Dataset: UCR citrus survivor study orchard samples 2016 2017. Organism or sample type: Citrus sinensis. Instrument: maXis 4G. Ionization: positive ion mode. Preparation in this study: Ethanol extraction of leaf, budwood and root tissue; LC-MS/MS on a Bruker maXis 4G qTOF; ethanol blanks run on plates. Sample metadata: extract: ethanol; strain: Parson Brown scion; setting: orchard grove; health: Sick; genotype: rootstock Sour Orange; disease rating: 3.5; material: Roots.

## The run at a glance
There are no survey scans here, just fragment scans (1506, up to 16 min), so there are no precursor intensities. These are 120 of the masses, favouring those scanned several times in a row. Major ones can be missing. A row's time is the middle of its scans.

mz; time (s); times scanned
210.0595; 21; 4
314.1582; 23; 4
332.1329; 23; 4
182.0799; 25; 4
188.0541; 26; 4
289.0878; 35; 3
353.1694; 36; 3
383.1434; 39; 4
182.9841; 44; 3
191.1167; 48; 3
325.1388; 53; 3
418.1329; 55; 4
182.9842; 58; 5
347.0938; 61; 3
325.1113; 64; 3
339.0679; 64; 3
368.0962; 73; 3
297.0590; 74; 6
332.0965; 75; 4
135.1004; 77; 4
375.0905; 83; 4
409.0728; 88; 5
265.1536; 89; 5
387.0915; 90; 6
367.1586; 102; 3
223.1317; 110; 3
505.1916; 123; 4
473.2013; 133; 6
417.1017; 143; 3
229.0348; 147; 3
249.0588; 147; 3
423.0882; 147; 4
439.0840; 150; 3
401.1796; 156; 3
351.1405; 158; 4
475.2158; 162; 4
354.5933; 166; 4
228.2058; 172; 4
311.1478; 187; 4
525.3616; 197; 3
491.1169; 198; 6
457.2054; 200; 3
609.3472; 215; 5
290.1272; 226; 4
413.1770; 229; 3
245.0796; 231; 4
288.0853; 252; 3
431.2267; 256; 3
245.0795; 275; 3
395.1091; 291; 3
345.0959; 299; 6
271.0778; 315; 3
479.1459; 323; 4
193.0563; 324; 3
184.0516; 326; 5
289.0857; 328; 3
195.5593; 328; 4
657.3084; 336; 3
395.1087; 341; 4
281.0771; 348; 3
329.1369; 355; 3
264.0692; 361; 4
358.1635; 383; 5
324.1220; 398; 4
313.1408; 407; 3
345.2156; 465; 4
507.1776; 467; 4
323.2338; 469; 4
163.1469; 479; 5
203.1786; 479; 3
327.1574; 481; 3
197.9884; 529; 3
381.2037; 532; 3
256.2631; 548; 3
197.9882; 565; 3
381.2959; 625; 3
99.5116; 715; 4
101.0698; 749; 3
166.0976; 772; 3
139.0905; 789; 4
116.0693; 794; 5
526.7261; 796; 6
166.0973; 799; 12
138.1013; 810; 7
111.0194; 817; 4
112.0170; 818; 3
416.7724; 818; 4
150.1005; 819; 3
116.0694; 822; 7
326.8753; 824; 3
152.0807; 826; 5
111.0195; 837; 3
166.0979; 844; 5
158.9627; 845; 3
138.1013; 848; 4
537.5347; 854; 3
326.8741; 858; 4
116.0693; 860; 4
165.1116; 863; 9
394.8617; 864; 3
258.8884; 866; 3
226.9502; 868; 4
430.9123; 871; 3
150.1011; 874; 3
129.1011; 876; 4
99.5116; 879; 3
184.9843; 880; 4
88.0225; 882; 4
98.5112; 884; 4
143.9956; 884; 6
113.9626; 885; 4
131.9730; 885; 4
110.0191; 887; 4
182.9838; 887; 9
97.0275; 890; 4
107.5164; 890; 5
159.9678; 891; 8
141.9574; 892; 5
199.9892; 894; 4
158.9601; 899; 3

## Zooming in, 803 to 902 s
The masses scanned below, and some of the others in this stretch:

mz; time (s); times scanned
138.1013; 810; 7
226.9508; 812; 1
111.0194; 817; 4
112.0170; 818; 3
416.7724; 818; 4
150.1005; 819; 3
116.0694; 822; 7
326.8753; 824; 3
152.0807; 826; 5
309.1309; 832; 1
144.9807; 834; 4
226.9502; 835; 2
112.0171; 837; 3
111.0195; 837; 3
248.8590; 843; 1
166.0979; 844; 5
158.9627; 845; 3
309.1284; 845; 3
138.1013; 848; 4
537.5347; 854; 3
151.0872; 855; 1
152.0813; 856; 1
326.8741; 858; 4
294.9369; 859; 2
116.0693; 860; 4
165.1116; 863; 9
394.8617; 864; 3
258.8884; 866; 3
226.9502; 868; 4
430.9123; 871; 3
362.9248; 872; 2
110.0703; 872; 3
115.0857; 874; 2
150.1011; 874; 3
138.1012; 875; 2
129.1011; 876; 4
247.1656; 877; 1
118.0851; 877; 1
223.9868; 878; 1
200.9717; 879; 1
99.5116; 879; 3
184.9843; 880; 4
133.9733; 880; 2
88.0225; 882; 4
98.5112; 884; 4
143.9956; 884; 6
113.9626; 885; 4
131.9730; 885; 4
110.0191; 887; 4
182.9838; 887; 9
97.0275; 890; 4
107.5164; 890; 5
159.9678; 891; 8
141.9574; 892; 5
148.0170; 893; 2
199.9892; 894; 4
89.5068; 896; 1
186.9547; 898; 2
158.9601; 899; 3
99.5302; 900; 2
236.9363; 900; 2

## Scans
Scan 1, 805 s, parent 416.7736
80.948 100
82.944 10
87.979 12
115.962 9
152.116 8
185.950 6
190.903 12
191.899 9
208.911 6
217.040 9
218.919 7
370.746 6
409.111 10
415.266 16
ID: Likely inorganic or metal-containing ion. A better scan would help confirm this.

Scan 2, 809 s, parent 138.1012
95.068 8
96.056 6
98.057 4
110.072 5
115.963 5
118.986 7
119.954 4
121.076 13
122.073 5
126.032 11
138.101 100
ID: Best ion formula, uncertain: C7H12N3+. A better scan would help confirm this.

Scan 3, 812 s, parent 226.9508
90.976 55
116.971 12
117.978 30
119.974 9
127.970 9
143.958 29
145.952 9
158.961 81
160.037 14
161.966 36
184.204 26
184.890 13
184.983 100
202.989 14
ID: Likely salt cluster ion.

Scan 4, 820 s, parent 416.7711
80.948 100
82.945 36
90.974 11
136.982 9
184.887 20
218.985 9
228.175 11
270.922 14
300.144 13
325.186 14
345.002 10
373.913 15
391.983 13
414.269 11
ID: Likely inorganic or metal-containing ion. A better scan would help confirm this.

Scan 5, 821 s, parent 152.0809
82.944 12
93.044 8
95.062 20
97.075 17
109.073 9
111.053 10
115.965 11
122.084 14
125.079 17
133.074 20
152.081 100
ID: Best ion formula, uncertain: C7H10N3O+. A better scan would help confirm this.

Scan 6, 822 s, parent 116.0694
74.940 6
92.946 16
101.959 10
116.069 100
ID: The ion is C5H10NO2+. A better scan would help confirm this.

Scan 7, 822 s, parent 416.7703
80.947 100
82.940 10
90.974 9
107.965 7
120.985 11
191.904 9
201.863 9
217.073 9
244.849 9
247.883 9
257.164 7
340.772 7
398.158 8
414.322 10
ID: Likely inorganic or metal-containing ion. A better scan would help confirm this.

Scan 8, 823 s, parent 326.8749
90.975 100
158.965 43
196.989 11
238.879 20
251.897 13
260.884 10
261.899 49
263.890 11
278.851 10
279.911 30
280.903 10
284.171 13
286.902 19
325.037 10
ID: Likely inorganic or metal-containing ion. A better scan would help confirm this.

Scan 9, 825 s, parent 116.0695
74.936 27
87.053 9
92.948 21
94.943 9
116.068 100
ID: The ion is C5H10NO2+. A better scan would help confirm this.

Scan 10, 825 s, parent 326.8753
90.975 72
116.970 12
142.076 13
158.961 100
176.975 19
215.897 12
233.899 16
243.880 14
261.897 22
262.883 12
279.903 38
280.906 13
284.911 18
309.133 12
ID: Likely inorganic or metal-containing ion. A better scan would help confirm this.

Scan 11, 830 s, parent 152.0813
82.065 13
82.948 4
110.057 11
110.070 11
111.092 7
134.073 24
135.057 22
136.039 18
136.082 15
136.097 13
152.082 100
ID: Best ion formula, uncertain: C7H10N3O+.

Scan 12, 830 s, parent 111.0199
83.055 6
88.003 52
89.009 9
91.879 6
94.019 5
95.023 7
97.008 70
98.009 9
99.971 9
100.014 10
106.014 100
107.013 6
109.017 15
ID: Best ion formula, uncertain: C2H8O3P+. A better scan would help confirm this. Much of the strong signal is not assigned to this ion.

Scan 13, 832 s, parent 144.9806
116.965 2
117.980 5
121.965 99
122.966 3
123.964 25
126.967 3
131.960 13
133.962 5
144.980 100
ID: Likely inorganic or metal-containing ion.

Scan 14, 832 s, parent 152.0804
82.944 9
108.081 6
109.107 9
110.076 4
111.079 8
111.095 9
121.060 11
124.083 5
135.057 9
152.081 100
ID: Best ion formula, uncertain: C7H10N3O+. A better scan would help confirm this.

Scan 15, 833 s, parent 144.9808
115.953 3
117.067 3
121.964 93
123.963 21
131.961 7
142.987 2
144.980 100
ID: Likely inorganic or metal-containing ion.

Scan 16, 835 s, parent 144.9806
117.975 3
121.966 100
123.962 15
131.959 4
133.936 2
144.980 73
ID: Likely inorganic or metal-containing ion.

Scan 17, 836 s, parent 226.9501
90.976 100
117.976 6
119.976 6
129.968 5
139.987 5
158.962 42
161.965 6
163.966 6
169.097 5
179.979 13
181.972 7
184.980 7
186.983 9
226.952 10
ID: Likely salt cluster ion. A better scan would help confirm this.

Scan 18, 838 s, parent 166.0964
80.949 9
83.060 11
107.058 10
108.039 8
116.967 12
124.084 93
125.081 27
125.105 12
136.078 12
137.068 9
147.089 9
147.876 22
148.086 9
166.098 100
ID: Neutral losses: C2H2O to 124.084. Small ions: 83.060 C4H7N2+.

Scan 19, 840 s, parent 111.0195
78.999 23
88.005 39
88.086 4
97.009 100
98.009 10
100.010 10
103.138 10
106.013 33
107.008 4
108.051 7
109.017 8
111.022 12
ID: Best ion formula, uncertain: C2H8O3P+. A better scan would help confirm this.

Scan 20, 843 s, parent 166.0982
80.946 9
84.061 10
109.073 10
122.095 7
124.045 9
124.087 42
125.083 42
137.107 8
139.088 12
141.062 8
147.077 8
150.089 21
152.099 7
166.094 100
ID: Best ion formula, uncertain: C8H12N3O+. A better scan would help confirm this.

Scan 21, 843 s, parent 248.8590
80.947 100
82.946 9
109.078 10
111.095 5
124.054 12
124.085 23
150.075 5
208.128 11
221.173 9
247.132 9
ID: Likely inorganic or metal-containing ion.

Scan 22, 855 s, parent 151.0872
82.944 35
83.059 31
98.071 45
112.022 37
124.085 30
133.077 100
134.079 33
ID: Best ion formula, uncertain: C8H11N2O+.

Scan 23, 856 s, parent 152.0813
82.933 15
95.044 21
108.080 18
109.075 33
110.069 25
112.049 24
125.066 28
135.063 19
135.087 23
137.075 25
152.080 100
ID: Best ion formula, uncertain: C7H10N3O+.

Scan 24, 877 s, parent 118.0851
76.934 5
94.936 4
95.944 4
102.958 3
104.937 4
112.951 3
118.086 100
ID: The ion is C5H12NO2+. A better scan would help confirm this.

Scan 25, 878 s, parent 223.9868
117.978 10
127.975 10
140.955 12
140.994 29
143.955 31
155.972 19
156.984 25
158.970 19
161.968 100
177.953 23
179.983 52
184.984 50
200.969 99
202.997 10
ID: Likely inorganic or metal-containing ion.

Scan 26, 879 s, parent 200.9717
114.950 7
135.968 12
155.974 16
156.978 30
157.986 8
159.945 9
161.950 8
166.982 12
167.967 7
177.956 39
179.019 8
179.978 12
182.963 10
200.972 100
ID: Likely inorganic or metal-containing ion. A better scan would help confirm this.

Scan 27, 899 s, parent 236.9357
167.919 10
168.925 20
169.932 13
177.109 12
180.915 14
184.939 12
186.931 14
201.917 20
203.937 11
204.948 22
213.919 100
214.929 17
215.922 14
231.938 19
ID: Not annotated.

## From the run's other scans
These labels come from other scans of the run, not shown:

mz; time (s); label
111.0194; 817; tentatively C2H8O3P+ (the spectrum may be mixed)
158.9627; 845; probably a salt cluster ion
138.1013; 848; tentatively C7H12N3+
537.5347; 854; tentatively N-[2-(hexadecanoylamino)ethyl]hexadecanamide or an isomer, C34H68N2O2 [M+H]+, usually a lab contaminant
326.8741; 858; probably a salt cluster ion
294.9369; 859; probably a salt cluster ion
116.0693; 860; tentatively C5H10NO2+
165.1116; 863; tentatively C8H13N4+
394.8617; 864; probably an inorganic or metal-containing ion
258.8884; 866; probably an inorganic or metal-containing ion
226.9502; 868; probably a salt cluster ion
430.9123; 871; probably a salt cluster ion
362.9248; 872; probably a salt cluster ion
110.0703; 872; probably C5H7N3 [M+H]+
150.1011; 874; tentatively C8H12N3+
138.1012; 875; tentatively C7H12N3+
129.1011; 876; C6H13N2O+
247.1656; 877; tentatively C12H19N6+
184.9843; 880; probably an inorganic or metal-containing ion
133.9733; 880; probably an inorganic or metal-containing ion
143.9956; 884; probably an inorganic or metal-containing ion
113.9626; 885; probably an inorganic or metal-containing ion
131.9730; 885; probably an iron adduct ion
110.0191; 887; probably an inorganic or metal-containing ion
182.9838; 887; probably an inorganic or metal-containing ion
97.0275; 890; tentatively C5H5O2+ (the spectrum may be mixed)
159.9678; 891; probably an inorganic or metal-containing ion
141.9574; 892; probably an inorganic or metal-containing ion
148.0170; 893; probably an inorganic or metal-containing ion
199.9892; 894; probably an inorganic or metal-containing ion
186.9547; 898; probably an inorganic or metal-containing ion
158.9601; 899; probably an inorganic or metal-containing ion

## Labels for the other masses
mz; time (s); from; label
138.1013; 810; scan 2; tentatively C7H12N3+
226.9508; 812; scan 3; probably a salt cluster ion
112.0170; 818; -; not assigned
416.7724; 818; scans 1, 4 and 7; probably an inorganic or metal-containing ion
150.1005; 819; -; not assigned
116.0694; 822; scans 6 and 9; probably C5H10NO2+
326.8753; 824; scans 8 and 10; probably an inorganic or metal-containing ion
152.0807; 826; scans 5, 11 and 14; tentatively C7H10N3O+
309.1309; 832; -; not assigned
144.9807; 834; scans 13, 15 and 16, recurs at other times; probably an inorganic or metal-containing ion (perhaps background, or a peak's tail)
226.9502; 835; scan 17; probably a salt cluster ion
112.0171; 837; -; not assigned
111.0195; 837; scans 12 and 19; tentatively C2H8O3P+ (the spectrum may be mixed)
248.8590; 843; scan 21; probably an inorganic or metal-containing ion
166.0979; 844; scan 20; tentatively C8H12N3O+
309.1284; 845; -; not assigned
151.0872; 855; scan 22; tentatively C8H11N2O+
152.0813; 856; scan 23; tentatively C7H10N3O+
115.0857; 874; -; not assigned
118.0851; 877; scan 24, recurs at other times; probably C5H12NO2+ (perhaps background, or a peak's tail)
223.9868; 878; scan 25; probably an inorganic or metal-containing ion
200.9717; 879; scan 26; probably an inorganic or metal-containing ion
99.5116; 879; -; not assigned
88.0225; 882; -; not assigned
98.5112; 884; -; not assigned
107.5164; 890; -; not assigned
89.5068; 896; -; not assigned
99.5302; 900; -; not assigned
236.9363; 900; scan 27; not assigned